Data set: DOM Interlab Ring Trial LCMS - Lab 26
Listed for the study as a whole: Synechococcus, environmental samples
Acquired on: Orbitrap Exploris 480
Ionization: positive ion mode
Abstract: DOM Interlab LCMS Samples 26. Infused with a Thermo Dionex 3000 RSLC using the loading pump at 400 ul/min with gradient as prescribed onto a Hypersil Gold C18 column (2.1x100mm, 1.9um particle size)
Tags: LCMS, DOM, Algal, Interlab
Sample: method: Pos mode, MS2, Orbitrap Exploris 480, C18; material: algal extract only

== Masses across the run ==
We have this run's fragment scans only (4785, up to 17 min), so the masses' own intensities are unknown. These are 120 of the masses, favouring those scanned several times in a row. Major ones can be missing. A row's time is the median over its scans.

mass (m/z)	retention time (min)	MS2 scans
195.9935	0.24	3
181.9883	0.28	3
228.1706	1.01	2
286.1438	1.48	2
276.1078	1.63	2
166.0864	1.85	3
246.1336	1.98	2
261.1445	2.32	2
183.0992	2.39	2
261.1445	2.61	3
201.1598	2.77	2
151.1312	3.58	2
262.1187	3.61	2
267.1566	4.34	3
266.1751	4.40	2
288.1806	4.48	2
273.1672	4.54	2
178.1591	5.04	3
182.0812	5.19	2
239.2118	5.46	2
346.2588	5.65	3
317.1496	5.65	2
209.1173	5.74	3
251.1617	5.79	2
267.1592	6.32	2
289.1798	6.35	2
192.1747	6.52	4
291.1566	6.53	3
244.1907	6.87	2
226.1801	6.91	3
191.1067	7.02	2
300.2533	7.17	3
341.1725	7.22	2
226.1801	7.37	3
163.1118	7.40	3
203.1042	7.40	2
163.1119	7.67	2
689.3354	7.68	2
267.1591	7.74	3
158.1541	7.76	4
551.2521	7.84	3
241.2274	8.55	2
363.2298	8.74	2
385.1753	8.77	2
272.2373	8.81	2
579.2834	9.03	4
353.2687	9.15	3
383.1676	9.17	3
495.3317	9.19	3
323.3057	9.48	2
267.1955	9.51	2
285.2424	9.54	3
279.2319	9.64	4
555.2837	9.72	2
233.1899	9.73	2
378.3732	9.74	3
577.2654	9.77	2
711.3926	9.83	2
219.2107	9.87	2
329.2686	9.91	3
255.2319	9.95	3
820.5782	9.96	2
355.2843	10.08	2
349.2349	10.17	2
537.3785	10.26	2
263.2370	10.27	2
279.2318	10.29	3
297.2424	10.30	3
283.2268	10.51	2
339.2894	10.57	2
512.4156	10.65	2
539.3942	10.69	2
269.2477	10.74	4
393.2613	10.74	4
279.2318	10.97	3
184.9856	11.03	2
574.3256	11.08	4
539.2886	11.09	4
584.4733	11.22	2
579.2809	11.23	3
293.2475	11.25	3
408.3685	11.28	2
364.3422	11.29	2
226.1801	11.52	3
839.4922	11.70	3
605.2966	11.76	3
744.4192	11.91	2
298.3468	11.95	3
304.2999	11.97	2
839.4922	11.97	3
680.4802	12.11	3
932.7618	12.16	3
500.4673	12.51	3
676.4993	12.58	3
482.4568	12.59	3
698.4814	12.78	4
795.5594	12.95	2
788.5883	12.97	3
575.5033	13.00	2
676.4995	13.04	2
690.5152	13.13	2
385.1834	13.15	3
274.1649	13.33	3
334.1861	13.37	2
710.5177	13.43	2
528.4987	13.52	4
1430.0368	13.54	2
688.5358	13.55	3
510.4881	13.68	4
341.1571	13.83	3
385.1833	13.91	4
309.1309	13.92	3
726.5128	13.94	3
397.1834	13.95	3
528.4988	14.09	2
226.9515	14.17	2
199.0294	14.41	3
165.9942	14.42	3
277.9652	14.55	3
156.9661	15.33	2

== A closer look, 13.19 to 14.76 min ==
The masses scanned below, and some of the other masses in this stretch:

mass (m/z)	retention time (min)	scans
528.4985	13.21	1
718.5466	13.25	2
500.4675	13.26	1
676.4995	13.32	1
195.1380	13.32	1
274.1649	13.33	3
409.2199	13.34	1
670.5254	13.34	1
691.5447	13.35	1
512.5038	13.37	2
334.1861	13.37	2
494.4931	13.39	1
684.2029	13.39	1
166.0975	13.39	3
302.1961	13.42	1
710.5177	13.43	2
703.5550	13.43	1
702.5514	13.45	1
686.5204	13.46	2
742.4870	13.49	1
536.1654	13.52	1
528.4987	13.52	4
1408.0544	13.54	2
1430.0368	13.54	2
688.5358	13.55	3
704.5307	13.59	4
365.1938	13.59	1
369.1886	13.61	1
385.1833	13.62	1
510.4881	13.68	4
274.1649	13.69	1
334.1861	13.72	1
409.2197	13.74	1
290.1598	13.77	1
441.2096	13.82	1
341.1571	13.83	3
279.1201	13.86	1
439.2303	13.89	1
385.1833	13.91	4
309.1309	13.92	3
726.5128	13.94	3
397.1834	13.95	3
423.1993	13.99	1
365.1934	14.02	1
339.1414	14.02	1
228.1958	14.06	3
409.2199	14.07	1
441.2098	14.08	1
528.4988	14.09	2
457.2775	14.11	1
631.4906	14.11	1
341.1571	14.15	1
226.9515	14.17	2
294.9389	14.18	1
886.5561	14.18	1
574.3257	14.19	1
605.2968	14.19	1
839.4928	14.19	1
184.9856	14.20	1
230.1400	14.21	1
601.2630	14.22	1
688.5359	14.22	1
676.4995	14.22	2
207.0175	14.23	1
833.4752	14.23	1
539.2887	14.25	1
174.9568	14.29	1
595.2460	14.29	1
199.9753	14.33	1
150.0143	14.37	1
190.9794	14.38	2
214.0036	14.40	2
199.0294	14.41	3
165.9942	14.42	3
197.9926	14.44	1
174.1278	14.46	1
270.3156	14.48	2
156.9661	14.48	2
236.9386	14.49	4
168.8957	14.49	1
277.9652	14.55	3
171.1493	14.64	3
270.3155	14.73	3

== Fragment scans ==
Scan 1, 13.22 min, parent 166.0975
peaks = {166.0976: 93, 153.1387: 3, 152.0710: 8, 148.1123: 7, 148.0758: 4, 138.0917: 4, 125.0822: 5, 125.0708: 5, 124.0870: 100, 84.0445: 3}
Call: Likely formula C8H11N3O ([M+H]+, ion C8H12N3O+). This scan alone may not settle the call.
Ranked candidates for C8H11N3O [M+H]+: N-(4,6-dimethylpyrimidin-2-yl)acetamide, CC(=O)Nc1nc(C)cc(C)n1: 15%; none of these: 85%
Annotated peaks: 124.0870 C6H10N3+ (loss of C2H2O); 125.0708 C6H9N2O+ (loss of C2H3N); 166.0976 precursor

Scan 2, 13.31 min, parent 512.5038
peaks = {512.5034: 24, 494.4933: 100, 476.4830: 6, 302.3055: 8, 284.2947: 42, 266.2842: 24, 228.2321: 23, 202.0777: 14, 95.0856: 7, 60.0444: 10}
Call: Cer 32:0;O2, C32H65NO3, [M+H]+ (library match). Compound class: ceramide.
Annotated peaks: 95.0856 C7H11+; 228.2321 C14H30NO+; 266.2842 C18H36N+; 284.2947 C18H38NO+; 302.3055 C18H40NO2+; 476.4830 C32H62NO+ (loss of 2 H2O); 494.4933 C32H64NO2+ (loss of H2O); 512.5034 precursor

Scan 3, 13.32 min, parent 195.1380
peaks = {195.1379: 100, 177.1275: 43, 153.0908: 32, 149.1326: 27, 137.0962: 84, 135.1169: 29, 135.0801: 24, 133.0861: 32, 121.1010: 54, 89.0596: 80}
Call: Likely formula C12H18O2 ([M+H]+, ion C12H19O2+).
Annotated peaks: 121.1010 C9H13+ (loss of C3H6O2); 135.0801 C9H11O+ (loss of C3H8O); 135.1169 C10H15+ (loss of C2H4O2); 137.0962 C9H13O+ (loss of C3H6O); 149.1326 C11H17+ (loss of CH2O2); 153.0908 C9H13O2+ (loss of C3H6); 177.1275 C12H17O+ (loss of H2O); 195.1379 precursor

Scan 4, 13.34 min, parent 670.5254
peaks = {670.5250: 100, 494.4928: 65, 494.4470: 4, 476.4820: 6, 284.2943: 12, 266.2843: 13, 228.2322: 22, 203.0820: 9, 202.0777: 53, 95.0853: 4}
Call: Tentative composition C38H72NO8+. Likely class: Sphingolipids.
Annotated peaks: 95.0853 C7H11+; 228.2322 C14H30NO+; 266.2843 C18H36N+; 284.2943 C18H38NO+; 476.4820 C32H62NO+ (loss of C6H10O7); 494.4928 C32H64NO2+ (loss of C6H8O6); 670.5250 precursor

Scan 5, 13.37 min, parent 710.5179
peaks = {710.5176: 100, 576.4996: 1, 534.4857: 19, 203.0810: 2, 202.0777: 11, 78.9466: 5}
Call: [M+Na]+ of C38H73NO9; a weak lead is alpha-glucuronyl ceramide, CCCCCCCCCCCCCCCC(O)C(COC1OC(C(=O)O)C(O)C(O)C1O)NC(=O)CCCCCCCCCCCCC or something close to it. Likely class: Sphingolipids. Another ion of the same compound would help confirm this.
Annotated peaks: 534.4857 C32H65NNaO3+ (loss of C6H8O6); 710.5176 precursor

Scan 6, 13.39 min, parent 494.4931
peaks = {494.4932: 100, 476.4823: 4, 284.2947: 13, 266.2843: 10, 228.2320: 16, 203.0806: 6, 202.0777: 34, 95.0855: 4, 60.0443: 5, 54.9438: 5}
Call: Appears at about the same time as scan 2, and together they fit one molecule, C32H65NO3, as [M+H]+ there and [M+H-H2O]+ here. That would make the ion C32H64NO2+.
Annotated peaks: 60.0443 C2H6NO+; 95.0855 C7H11+; 228.2320 C14H30NO+; 266.2843 C18H36N+; 284.2947 C18H38NO+; 476.4823 C32H62NO+ (loss of H2O); 494.4932 precursor

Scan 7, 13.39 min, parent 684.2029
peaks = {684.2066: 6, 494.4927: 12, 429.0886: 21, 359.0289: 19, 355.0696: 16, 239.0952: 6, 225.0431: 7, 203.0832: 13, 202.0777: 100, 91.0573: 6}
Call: Reads as siloxane background ion.

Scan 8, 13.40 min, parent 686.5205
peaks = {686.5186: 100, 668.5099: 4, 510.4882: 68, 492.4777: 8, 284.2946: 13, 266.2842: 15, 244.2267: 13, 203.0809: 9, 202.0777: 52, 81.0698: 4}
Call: [M+H-H2O]+ of C38H73NO10; a weak lead is Alpha-Galactouronosylceramide II, CCCCCCCCCCCCCCCC(O)C(COC1OC(C(=O)O)C(O)C(O)C1O)NC(=O)C(O)CCCCCCCCCCCC or something close to it. Likely class: Sphingolipids.
Annotated peaks: 81.0698 C6H9+; 244.2267 C14H30NO2+; 266.2842 C18H36N+; 284.2946 C18H38NO+; 492.4777 C32H62NO2+ (loss of C6H10O7); 510.4882 C32H64NO3+ (loss of C6H8O6); 668.5099 C38H70NO8+ (loss of H2O); 686.5186 precursor

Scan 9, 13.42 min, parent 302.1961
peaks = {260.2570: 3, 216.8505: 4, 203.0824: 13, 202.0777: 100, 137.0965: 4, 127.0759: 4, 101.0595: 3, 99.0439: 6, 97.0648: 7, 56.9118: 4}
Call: Tentative composition C15H28NO5+. Some main peaks are unassigned, so the spectrum may be mixed.

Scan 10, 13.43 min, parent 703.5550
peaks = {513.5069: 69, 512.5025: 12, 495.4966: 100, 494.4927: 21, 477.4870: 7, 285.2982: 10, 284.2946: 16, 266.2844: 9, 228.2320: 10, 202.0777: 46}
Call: Ion formula C39H76NO9+; adduct and structure open. What was isolated is the M+1 isotope of that ion.

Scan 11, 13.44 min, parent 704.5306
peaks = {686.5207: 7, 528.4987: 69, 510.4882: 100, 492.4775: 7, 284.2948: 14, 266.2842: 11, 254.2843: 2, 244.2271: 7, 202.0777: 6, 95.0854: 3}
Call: [M+H]+ of C38H73NO10; a weak lead is Alpha-Galactouronosylceramide II, CCCCCCCCCCCCCCCC(O)C(COC1OC(C(=O)O)C(O)C(O)C1O)NC(=O)C(O)CCCCCCCCCCCC or something close to it. Likely class: Sphingolipids.
Annotated peaks: 244.2271 C14H30NO2+; 266.2842 C18H36N+; 284.2948 C18H38NO+; 492.4775 C32H62NO2+; 510.4882 C32H64NO3+ (loss of C6H10O7); 528.4987 C32H66NO4+ (loss of C6H8O6); 686.5207 C38H72NO9+ (loss of H2O)

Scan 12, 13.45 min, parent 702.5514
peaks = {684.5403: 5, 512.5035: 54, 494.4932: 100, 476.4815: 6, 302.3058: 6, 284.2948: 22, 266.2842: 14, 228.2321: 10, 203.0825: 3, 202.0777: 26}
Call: Likely formula C39H75NO9 ([M+H]+, ion C39H76NO9+). Likely class: Sphingolipids.
Annotated peaks: 228.2321 C14H30NO+; 266.2842 C18H36N+; 284.2948 C18H38NO+; 302.3058 C18H40NO2+; 476.4815 C32H62NO+; 494.4932 C32H64NO2+; 512.5035 C32H66NO3+ (loss of C7H10O6); 684.5403 C39H74NO8+ (loss of H2O)

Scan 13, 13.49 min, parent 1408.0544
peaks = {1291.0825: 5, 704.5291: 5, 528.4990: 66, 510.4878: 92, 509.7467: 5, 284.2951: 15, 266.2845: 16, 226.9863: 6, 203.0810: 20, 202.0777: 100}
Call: Appears at about the same time as scan 8, and together they fit one molecule, C38H73NO10, as [M+H-H2O]+ there and [2M+H]+ here. [2M+H]+ of C38H73NO10; a weak lead is Alpha-Galactouronosylceramide II, CCCCCCCCCCCCCCCC(O)C(COC1OC(C(=O)O)C(O)C(O)C1O)NC(=O)C(O)CCCCCCCCCCCC or something close to it. Another ion of the same compound would help confirm this.
Annotated peaks: 266.2845 C18H36N+; 284.2951 C18H38NO+; 510.4878 C32H64NO3+

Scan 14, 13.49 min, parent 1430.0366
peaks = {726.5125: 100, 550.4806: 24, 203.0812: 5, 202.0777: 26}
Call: Appears at about the same time as scan 8, and together they fit one molecule, C38H73NO10, as [M+H-H2O]+ there and [2M+Na]+ here. That would make the ion C76H146N2NaO20+.

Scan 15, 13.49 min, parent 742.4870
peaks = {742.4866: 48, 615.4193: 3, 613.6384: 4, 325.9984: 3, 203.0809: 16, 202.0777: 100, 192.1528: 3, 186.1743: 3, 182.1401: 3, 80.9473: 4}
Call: [M+K]+ of C38H73NO10; a weak lead is Alpha-Galactouronosylceramide II, CCCCCCCCCCCCCCCC(O)C(COC1OC(C(=O)O)C(O)C(O)C1O)NC(=O)C(O)CCCCCCCCCCCC or something close to it. Another ion of the same compound would help confirm this.

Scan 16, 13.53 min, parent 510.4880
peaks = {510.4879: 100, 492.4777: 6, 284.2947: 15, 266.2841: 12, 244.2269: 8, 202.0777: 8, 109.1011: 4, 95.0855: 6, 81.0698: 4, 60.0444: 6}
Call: Ion formula C32H64NO3+; adduct and structure open. Likely class: Sphingolipids.
Annotated peaks: 60.0444 C2H6NO+; 81.0698 C6H9+; 95.0855 C7H11+; 109.1011 C8H13+; 244.2269 C14H30NO2+; 266.2841 C18H36N+; 284.2947 C18H38NO+; 492.4777 C32H62NO2+ (loss of H2O); 510.4879 precursor

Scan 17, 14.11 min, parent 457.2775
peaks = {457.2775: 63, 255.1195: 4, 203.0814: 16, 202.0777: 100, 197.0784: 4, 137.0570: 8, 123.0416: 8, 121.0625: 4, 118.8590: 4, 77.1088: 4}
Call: Tentative formulas, best first: C22H42NaO8+ 0.18.

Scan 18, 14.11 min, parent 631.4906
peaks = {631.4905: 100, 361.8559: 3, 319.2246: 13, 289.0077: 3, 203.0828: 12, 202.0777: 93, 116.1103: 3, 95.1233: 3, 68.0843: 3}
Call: Tentative formulas, best first: C37H68NaO6+ 0.13.

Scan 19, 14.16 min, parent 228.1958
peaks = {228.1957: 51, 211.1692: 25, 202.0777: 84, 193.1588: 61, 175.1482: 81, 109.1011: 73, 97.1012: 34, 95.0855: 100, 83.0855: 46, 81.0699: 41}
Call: Ion formula C13H26NO2+; adduct and structure open.
Annotated peaks: 81.0699 C6H9+ (loss of C7H17NO2); 83.0855 C6H11+ (loss of C7H15NO2); 95.0855 C7H11+ (loss of C6H15NO2); 97.1012 C7H13+ (loss of C6H13NO2); 109.1011 C8H13+ (loss of C5H13NO2); 175.1482 C13H19+ (loss of 2 H2O + NH3); 193.1588 C13H21O+ (loss of H2O + NH3); 211.1692 C13H23O2+ (loss of NH3); 228.1957 precursor

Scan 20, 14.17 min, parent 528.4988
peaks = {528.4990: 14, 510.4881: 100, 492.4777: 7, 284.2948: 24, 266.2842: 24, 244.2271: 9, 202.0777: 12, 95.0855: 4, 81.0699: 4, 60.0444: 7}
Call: Ion formula C32H66NO4+; adduct and structure open. Likely class: Sphingolipids.
Annotated peaks: 60.0444 C2H6NO+; 81.0699 C6H9+; 95.0855 C7H11+; 244.2271 C14H30NO2+; 266.2842 C18H36N+; 284.2948 C18H38NO+; 492.4777 C32H62NO2+ (loss of 2 H2O); 510.4881 C32H64NO3+ (loss of H2O); 528.4990 precursor

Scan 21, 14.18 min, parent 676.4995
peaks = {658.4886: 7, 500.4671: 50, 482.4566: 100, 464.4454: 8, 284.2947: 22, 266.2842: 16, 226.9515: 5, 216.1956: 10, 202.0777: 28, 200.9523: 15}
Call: Likely formula C36H69NO10 ([M+H]+, ion C36H70NO10+).
Ranked candidates for C36H69NO10 [M+H]+: CCCCCCCCCCCCCCCC(O)C(COC1OC(C(=O)O)C(O)C(O)C1O)NC(=O)C(O)CCCCCCCCCC (in silico): 22%; none of these: 78%
Annotated peaks: 216.1956 C12H26NO2+; 266.2842 C18H36N+; 284.2947 C18H38NO+; 464.4454 C30H58NO2+; 482.4566 C30H60NO3+ (loss of C6H10O7); 500.4671 C30H62NO4+ (loss of C6H8O6); 658.4886 C36H68NO9+ (loss of H2O)

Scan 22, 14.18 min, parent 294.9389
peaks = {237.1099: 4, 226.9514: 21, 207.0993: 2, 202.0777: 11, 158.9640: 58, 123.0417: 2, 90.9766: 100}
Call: Reads as salt cluster ion.

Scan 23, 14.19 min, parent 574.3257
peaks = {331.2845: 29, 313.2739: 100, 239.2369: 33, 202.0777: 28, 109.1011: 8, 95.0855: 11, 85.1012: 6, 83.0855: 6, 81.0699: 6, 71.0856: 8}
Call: A weak lead: SQMG 16:0, C25H48O11S, [M+NH4]+.
Annotated peaks: 71.0856 C5H11+; 81.0699 C6H9+; 83.0855 C6H11+; 85.1012 C6H13+; 95.0855 C7H11+; 109.1011 C8H13+; 239.2369 C16H31O+; 313.2739 C19H37O3+; 331.2845 C19H39O4+

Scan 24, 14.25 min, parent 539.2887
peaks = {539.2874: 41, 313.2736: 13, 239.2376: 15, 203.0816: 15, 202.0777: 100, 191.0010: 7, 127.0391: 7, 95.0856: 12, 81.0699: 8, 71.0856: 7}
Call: Elutes with scan 23, and together they fit one molecule, C25H48O11S, as [M+NH4]+ there and [M+H-H2O]+ here. Without that clue: Fragments with one fitting formula: 127.0391 C6H7O3+, 95.0856 C7H11+, 81.0699 C6H9+, 71.0856 C5H11+.

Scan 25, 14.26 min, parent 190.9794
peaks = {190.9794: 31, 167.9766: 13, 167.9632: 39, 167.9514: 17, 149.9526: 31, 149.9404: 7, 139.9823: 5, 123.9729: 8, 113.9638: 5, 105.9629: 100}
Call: Reads as inorganic or metal-containing ion.

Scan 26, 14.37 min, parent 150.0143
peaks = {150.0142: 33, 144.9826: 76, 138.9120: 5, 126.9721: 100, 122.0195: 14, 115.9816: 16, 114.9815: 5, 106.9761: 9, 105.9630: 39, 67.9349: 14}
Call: Reads as inorganic or metal-containing ion.

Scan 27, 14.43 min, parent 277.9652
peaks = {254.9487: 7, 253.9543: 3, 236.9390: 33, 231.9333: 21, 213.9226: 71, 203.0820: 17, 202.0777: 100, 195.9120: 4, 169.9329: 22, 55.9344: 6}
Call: Reads as inorganic or metal-containing ion.

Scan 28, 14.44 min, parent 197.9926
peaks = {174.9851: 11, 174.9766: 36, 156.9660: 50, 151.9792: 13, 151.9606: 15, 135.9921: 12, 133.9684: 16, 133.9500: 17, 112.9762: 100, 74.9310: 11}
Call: Reads as inorganic or metal-containing ion.

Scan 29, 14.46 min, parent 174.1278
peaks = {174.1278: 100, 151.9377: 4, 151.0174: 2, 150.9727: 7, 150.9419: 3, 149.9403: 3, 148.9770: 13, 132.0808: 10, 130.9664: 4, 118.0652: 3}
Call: Likely formula C12H15N ([M+H]+, ion C12H16N+).

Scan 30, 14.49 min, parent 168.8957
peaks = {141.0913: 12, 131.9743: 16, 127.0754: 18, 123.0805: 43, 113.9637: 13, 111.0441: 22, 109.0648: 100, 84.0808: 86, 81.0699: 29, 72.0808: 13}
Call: No confident match or formula.

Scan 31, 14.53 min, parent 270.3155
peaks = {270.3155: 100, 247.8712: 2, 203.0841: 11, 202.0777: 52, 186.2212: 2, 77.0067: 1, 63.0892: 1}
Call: Tentative composition C18H40N+. This scan alone may not settle the call.

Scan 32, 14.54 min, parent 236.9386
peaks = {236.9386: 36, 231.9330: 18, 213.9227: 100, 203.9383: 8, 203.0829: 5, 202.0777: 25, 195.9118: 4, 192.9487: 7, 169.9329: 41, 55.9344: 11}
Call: Reads as inorganic or metal-containing ion.

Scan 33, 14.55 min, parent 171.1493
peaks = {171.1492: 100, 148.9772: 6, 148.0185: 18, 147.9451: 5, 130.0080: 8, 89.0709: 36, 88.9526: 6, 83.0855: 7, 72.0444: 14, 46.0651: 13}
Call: Likely formula C9H18N2O ([M+H]+, ion C9H19N2O+).
Annotated peaks: 46.0651 C2H8N+ (loss of C7H11NO); 72.0444 C3H6NO+ (loss of C6H13N); 83.0855 C6H11+ (loss of C3H8N2O); 89.0709 C3H9N2O+ (loss of C6H10); 171.1492 precursor

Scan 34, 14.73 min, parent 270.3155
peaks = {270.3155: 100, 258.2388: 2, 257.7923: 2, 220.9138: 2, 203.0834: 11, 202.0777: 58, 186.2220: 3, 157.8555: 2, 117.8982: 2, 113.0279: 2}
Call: Tentative composition C18H40N+. This scan alone may not settle the call.

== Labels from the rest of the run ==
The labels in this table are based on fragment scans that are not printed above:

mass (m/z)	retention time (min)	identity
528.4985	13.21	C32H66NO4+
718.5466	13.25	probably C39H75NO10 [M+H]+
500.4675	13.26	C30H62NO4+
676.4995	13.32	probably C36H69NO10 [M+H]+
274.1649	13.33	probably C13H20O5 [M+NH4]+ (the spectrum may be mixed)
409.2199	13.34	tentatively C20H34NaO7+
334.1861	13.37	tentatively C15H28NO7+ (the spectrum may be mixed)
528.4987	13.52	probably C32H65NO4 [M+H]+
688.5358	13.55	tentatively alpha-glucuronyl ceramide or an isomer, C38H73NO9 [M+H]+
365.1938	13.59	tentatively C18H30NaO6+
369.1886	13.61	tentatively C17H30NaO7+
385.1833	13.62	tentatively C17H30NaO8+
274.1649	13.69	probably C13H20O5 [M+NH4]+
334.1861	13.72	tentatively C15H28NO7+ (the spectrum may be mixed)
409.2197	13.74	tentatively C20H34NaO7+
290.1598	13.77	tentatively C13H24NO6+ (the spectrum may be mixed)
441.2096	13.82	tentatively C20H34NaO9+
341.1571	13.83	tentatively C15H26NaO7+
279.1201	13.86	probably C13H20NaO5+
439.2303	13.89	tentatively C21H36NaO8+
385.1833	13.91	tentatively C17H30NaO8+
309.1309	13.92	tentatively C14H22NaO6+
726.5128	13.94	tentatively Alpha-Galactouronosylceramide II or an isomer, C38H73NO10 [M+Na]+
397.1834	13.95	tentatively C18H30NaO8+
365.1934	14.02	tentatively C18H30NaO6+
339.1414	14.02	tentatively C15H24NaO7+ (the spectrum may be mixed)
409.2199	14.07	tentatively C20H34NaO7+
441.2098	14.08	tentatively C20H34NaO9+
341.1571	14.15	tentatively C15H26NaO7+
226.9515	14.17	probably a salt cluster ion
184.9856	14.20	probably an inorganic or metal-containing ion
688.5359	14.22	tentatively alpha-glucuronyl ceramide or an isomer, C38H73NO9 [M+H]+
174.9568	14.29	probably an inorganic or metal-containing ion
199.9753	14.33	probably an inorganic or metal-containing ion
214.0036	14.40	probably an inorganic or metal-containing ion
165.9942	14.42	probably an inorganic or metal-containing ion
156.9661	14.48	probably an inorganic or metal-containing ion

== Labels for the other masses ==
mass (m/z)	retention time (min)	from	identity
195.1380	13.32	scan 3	probably C12H18O2 [M+H]+
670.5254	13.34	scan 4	tentatively C38H72NO8+
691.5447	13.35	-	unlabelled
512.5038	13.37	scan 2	putatively Cer 32:0;O2, C32H65NO3 [M+H]+
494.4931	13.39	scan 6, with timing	probably [M+H-H2O]+ of the molecule that gives 512.5038 (putatively Cer 32:0;O2)
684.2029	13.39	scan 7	probably a siloxane background ion
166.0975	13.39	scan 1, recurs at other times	probably C8H11N3O [M+H]+ (perhaps background, or a peak's tail)
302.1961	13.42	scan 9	tentatively C15H28NO5+ (the spectrum may be mixed)
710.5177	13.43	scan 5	tentatively alpha-glucuronyl ceramide or an isomer, C38H73NO9 [M+Na]+
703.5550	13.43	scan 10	perhaps an isotope peak of C39H76NO9+
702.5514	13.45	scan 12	probably C39H75NO9 [M+H]+
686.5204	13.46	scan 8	tentatively Alpha-Galactouronosylceramide II or an isomer, C38H73NO10 [M+H-H2O]+
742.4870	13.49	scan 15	tentatively Alpha-Galactouronosylceramide II or an isomer, C38H73NO10 [M+K]+
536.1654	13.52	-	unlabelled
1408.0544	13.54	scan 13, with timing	probably [2M+H]+ of the molecule that gives 742.4870 (tentatively Alpha-Galactouronosylceramide II or an isomer)
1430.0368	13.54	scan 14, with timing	probably [2M+Na]+ of the molecule that gives 742.4870 (tentatively Alpha-Galactouronosylceramide II or an isomer)
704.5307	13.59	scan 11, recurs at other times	tentatively Alpha-Galactouronosylceramide II or an isomer, C38H73NO10 [M+H]+ (perhaps background, or a peak's tail)
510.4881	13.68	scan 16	C32H64NO3+
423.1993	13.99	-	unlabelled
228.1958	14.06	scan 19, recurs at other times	C13H26NO2+ (perhaps background, or a peak's tail)
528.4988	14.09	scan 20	C32H66NO4+
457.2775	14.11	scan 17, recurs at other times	unlabelled (perhaps background, or a peak's tail)
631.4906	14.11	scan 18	unlabelled
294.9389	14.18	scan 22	probably a salt cluster ion
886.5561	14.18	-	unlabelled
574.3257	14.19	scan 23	tentatively SQMG 16:0, C25H48O11S [M+NH4]+
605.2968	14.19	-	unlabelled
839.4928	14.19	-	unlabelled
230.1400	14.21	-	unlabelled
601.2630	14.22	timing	probably [M+2Na-H]+ of the molecule that gives 574.3257 (tentatively SQMG 16:0)
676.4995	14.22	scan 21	probably C36H69NO10 [M+H]+
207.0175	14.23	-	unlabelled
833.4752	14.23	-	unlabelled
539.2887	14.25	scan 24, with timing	probably [M+H-H2O]+ of the molecule that gives 574.3257 (tentatively SQMG 16:0)
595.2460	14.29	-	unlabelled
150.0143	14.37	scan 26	probably an inorganic or metal-containing ion
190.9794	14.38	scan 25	probably an inorganic or metal-containing ion
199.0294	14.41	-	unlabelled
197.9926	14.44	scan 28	probably an inorganic or metal-containing ion
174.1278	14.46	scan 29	probably C12H15N [M+H]+
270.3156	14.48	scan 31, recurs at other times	tentatively C18H40N+ (perhaps background, or a peak's tail)
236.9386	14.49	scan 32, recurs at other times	probably an inorganic or metal-containing ion (perhaps background, or a peak's tail)
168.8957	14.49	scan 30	unlabelled
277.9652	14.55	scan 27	probably an inorganic or metal-containing ion
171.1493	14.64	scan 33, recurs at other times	probably C9H18N2O [M+H]+ (perhaps background, or a peak's tail)
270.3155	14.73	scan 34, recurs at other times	tentatively C18H40N+ (perhaps background, or a peak's tail)

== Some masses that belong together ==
- At 13.37 min, 2 masses probably come from one molecule, putatively Cer 32:0;O2 (C32H65NO3): 512.5038 [M+H]+ and 494.4931 [M+H-H2O]+.
- At 13.49 min, 3 masses probably come from one molecule, tentatively Alpha-Galactouronosylceramide II or an isomer (C38H73NO10): 742.4870 [M+K]+, 1408.0544 [2M+H]+ and 1430.0368 [2M+Na]+.
- At 14.19 min, 3 masses probably come from one molecule, tentatively SQMG 16:0 (C25H48O11S): 574.3257 [M+NH4]+, 539.2887 [M+H-H2O]+ and 601.2630 [M+2Na-H]+.